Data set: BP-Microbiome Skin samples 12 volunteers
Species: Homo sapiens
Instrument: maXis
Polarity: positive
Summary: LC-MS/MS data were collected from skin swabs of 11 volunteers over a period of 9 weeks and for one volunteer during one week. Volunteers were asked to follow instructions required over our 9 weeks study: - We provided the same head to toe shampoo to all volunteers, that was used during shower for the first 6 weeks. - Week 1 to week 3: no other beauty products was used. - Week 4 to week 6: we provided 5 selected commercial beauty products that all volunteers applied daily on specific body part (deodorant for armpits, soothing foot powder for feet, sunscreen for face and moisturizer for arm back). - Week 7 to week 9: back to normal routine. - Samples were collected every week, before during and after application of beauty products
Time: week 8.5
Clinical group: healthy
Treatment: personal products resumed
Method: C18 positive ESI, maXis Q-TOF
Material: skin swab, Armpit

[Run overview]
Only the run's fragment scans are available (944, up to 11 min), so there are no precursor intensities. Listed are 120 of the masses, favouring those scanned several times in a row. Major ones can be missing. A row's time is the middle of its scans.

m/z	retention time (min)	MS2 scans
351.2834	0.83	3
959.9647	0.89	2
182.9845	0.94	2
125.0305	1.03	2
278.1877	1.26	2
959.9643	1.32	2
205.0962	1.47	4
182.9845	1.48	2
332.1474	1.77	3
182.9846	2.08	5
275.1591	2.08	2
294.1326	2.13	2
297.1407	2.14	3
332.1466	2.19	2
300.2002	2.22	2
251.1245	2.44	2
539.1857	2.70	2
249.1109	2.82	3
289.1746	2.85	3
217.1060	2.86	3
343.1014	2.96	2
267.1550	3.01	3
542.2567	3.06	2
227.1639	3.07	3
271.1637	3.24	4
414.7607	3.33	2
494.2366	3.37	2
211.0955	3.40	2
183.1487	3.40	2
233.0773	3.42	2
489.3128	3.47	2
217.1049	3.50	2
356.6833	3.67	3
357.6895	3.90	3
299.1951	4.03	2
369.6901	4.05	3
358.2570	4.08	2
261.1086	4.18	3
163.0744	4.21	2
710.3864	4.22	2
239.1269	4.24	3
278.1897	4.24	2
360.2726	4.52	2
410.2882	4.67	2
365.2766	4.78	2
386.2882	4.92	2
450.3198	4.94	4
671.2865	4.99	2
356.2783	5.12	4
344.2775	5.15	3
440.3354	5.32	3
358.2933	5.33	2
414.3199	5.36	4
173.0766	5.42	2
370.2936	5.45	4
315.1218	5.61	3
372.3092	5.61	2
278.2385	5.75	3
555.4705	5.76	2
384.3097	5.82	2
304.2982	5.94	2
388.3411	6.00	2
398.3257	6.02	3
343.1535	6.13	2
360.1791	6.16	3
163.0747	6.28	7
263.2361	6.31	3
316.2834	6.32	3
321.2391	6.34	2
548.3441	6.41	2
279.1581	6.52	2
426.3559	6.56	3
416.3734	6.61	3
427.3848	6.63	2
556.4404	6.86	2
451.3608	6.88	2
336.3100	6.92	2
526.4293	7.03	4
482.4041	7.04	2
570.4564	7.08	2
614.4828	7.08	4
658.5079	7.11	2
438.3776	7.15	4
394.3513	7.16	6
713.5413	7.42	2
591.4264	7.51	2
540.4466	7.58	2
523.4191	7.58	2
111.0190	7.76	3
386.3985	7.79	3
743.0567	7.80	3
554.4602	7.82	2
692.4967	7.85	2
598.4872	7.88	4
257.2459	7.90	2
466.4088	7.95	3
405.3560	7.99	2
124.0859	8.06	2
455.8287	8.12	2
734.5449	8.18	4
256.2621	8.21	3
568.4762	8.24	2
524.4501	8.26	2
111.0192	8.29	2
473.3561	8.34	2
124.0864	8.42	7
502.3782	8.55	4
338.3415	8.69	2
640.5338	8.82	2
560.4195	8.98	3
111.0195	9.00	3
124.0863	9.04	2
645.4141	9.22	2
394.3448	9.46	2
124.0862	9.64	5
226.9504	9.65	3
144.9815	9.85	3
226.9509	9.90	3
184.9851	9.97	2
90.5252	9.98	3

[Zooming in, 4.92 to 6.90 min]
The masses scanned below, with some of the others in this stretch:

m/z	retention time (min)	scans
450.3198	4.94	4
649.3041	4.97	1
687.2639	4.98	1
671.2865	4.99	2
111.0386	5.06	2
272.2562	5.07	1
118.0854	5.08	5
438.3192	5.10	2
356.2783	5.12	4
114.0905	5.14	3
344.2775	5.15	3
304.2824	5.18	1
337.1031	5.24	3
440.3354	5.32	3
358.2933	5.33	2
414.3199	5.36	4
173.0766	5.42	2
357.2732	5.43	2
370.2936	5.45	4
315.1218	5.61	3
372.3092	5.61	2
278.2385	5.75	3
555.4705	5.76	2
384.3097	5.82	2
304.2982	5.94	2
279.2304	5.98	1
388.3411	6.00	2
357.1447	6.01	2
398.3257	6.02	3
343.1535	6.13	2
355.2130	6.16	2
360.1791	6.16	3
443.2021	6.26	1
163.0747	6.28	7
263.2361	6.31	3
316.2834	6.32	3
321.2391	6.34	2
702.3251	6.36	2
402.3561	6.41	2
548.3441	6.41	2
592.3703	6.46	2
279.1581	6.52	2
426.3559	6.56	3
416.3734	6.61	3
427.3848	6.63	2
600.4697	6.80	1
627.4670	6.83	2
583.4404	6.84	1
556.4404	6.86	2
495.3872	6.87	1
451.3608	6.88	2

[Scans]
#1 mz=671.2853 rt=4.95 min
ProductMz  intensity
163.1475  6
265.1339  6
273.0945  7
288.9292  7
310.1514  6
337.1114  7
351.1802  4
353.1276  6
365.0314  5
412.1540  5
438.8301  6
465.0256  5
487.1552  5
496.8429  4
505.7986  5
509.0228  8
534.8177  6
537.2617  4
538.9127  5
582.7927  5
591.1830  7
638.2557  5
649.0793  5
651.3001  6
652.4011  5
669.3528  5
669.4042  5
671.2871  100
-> Tentative composition C30H48NaO15+. Another ion of the same compound would help confirm this.

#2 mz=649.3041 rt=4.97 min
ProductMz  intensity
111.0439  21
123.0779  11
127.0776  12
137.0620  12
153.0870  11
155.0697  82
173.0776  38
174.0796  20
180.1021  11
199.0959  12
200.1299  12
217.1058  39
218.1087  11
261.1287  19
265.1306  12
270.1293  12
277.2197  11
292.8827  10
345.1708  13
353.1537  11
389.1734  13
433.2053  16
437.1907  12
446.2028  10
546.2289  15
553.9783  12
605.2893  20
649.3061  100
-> Tentative composition C30H49O15+. Another ion of the same compound would help confirm this.

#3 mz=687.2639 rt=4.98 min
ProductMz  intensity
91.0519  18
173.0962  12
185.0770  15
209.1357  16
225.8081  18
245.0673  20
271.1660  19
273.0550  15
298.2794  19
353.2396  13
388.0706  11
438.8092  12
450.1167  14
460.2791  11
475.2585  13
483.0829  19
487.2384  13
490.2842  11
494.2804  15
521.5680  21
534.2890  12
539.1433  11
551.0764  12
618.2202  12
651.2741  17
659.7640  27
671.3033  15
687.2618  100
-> Tentative composition C30H48KO15+. Another ion of the same compound would help confirm this.

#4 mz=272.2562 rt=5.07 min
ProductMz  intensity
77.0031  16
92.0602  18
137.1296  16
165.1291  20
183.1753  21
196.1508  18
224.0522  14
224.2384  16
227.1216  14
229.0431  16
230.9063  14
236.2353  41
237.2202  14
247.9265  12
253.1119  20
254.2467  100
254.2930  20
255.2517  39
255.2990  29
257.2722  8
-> Ion formula C16H34NO2+; adduct and structure open. This scan alone may not settle the call.

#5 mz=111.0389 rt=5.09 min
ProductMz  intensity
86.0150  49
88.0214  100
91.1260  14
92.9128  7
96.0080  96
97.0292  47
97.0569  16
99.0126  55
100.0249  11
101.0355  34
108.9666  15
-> No confident formula. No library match.

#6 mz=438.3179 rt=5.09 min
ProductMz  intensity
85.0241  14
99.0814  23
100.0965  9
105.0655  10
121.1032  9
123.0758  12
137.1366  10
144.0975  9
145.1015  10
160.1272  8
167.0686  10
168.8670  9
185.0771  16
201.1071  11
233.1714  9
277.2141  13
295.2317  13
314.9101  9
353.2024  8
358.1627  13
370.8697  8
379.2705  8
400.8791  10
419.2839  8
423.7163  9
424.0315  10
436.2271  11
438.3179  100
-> By mass alone: 145.1015 C11H13+, 99.0814 C6H11O+. No confident formula. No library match.

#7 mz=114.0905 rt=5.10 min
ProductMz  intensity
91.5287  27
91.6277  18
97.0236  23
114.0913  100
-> Ion formula C6H12NO+; adduct and structure open. This scan alone may not settle the call.

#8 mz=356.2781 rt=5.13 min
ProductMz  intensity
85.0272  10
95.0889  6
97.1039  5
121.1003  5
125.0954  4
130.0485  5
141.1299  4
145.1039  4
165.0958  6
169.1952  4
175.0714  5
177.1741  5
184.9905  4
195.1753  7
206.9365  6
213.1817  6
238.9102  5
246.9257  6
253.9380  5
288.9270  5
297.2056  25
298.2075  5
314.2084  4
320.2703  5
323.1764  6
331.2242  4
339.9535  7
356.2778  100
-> Tentative composition C20H38NO4+. This scan alone may not settle the call.

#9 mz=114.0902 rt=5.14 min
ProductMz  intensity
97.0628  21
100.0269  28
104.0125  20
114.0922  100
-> Ion formula C6H12NO+; adduct and structure open. This scan alone may not settle the call.

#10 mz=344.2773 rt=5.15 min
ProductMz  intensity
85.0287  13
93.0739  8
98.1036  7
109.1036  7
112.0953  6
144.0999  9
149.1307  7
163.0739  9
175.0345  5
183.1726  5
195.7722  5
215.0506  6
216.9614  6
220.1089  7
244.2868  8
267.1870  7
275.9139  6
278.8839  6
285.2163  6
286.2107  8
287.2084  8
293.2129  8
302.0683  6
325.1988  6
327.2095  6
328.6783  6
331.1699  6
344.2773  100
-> Ion formula C19H38NO4+; adduct and structure open. This scan alone may not settle the call.

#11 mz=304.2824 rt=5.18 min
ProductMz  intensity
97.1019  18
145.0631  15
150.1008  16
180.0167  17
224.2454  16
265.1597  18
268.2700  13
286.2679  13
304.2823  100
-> Tentative composition C17H38NO3+. This scan alone may not settle the call.

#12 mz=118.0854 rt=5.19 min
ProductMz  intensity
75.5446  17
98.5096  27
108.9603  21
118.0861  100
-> Tentative composition C5H12NO2+. This scan alone may not settle the call.

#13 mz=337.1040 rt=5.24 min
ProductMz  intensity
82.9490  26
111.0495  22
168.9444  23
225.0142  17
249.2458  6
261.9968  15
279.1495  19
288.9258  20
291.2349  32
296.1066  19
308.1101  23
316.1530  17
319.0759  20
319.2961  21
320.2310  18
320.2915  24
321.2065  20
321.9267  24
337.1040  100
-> Tentative composition C18H18NaO5+. Another ion of the same compound would help confirm this. Some main peaks are unassigned, so the spectrum may be mixed.

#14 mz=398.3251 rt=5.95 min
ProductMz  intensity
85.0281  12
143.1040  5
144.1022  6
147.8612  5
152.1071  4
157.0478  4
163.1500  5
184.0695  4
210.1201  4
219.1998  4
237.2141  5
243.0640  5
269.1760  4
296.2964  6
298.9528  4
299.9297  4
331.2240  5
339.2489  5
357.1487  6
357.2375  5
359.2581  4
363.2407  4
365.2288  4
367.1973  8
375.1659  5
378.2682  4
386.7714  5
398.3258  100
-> Lipid: CAR 16:1 (C23H43NO4, [M+H]+).
Peaks:
  85.0281 C4H5O2+
  144.1022 C7H14NO2+
  152.1071 C9H14NO+
  269.1760 C15H25O4+
  296.2964 C19H38NO+
  398.3258 C23H44NO4+ (precursor)

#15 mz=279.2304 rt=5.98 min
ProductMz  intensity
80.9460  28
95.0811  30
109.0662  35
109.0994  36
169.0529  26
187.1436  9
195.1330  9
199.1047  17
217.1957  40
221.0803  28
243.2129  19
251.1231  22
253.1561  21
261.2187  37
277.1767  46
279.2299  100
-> Tentative composition C18H31O2+. This scan alone may not settle the call.

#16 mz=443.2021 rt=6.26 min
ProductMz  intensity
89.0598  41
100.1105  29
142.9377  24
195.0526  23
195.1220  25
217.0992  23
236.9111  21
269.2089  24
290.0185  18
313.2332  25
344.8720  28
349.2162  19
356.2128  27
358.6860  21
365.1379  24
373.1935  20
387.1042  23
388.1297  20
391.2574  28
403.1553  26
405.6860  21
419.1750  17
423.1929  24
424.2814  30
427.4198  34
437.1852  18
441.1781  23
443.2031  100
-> Mass differences fit HF to 423.1929. By mass alone: 89.0598 C4H9O2+. Possible markers: 89.0598 (polyethylene glycol unit). No confident formula. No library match.

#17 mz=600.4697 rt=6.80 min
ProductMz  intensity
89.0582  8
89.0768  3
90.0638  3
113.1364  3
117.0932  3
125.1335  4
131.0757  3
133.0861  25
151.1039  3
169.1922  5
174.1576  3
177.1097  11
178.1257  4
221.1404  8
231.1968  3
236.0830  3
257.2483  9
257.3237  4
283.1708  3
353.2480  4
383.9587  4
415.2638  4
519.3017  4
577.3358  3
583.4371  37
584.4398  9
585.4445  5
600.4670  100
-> Ion formula C30H66NO10+; adduct and structure open. Confidence 0.94.
Peaks:
  89.0582 C4H9O2+
  125.1335 C9H17+
  133.0861 C6H13O3+
  231.1968 C13H27O3+
  257.2483 C16H33O2+
  283.1708 C19H23O2+
  583.4371 C30H63O10+ (NH3 lost)
  600.4670 C30H66NO10+ (precursor)

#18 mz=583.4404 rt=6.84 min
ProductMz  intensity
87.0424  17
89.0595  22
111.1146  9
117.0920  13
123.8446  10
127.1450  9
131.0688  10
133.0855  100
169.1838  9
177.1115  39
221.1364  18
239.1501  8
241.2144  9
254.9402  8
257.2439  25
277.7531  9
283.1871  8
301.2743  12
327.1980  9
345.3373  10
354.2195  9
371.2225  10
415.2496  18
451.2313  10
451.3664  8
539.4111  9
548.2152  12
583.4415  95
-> [M+H]+ of C30H62O10; a weak lead is Polidocanol, CCCCCCCCCCCCOCCOCCOCCOCCOCCOCCOCCOCCOCCO or something close to it. Confidence 0.61.
Peaks:
  89.0595 C4H9O2+
  117.0920 C6H13O2+
  131.0688 C6H11O3+
  133.0855 C6H13O3+
  177.1115 C8H17O4+
  221.1364 C10H21O5+
  239.1501 C10H23O6+
  241.2144 C15H29O2+
  301.2743 C18H37O3+
  327.1980 C14H31O8+
  345.3373 C21H45O3+
  415.2496 C18H39O10+
  451.3664 C24H51O7+
  539.4111 C28H59O9+ (C2H4O lost)
  583.4415 C30H63O10+ (precursor)

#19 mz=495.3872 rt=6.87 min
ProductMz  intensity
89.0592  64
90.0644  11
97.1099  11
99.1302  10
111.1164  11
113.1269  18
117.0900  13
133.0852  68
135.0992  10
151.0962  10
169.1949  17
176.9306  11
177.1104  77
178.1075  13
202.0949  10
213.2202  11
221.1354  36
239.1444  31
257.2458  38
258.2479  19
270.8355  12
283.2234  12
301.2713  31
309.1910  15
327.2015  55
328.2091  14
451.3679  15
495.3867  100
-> C26H55O8+; most likely C26H54O8 as [M+H]+. No structure assigned. Confidence 0.90. Class: Organooxygen compounds.
Peaks:
  89.0592 C4H9O2+
  111.1164 C8H15+
  117.0900 C6H13O2+
  133.0852 C6H13O3+
  151.0962 C6H15O4+
  169.1949 C12H25+
  177.1104 C8H17O4+
  213.2202 C14H29O+
  257.2458 C16H33O2+
  301.2713 C18H37O3+
  309.1910 C14H29O7+
  327.2015 C14H31O8+
  495.3867 C26H55O8+ (precursor)
Chance of each structure for C26H54O8 [M+H]+:
  Dodecylheptaglycol, CCCCCCCCCCCCOCCOCCOCCOCCOCCOCCOCCO, p=0.48
  other, p=0.52

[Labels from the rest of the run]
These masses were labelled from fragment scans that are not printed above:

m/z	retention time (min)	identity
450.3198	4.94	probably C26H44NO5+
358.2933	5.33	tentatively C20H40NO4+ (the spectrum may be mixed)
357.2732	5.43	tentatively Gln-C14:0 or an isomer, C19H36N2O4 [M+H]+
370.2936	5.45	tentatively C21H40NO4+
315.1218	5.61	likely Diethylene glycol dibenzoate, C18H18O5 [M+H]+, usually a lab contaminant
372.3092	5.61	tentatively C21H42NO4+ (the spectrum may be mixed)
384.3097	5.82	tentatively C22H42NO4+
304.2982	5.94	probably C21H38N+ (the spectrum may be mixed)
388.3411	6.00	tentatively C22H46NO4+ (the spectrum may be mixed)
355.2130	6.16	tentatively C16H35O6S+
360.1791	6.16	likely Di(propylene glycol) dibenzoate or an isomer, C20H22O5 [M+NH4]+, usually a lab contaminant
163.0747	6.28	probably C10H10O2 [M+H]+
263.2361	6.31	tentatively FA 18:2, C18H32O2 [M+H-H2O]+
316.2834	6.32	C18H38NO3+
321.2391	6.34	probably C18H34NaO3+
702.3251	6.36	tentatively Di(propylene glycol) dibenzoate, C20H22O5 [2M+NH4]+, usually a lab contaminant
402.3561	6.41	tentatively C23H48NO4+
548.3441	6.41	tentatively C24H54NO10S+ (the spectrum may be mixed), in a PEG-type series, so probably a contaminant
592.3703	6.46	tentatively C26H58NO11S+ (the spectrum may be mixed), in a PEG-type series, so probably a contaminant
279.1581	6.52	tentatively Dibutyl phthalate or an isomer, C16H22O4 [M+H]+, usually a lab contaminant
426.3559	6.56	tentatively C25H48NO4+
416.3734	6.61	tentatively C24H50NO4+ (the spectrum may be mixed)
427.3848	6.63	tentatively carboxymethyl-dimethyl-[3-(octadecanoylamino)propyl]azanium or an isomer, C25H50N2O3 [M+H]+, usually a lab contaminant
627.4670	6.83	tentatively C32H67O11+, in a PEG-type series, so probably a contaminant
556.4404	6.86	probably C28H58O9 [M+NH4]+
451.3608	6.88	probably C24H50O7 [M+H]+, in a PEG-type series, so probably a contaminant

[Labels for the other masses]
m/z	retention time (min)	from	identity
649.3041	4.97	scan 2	tentatively C30H49O15+
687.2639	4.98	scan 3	tentatively C30H48KO15+
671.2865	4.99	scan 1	tentatively C30H48NaO15+
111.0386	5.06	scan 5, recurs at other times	not assigned (perhaps background, or a peak's tail)
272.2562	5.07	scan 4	probably C16H34NO2+
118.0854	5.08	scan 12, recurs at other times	tentatively C5H12NO2+ (perhaps background, or a peak's tail)
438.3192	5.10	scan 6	not assigned
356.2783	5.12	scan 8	tentatively C20H38NO4+
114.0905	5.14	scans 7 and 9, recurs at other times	probably C6H12NO+ (perhaps background, or a peak's tail)
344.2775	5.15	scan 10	probably C19H38NO4+
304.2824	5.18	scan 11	tentatively C17H38NO3+
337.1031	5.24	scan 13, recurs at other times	tentatively C18H18NaO5+ (the spectrum may be mixed) (perhaps background, or a peak's tail)
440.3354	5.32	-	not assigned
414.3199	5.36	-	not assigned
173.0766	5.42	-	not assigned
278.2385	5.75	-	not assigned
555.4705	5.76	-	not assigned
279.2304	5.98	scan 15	tentatively C18H31O2+
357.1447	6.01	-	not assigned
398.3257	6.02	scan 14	CAR 16:1, C23H43NO4 [M+H]+
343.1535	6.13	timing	probably [M+H]+ of the molecule that gives 360.1791 (likely Di(propylene glycol) dibenzoate or an isomer), usually a lab contaminant
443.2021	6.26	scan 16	not assigned
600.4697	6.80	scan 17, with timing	probably [M+NH4]+ of the molecule that gives 583.4404 (tentatively Polidocanol or an isomer), usually a lab contaminant
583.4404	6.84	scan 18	tentatively Polidocanol or an isomer, C30H62O10 [M+H]+, usually a lab contaminant
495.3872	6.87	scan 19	probably C26H54O8 [M+H]+, in a PEG-type series, so probably a contaminant

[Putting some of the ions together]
- At 6.16 min, 2 masses probably come from one molecule, likely Di(propylene glycol) dibenzoate or an isomer (C20H22O5), usually a lab contaminant: 360.1791 [M+NH4]+ and 343.1535 [M+H]+.
- At 6.84 min, 2 masses probably come from one molecule, tentatively Polidocanol or an isomer (C30H62O10), usually a lab contaminant: 583.4404 [M+H]+ and 600.4697 [M+NH4]+.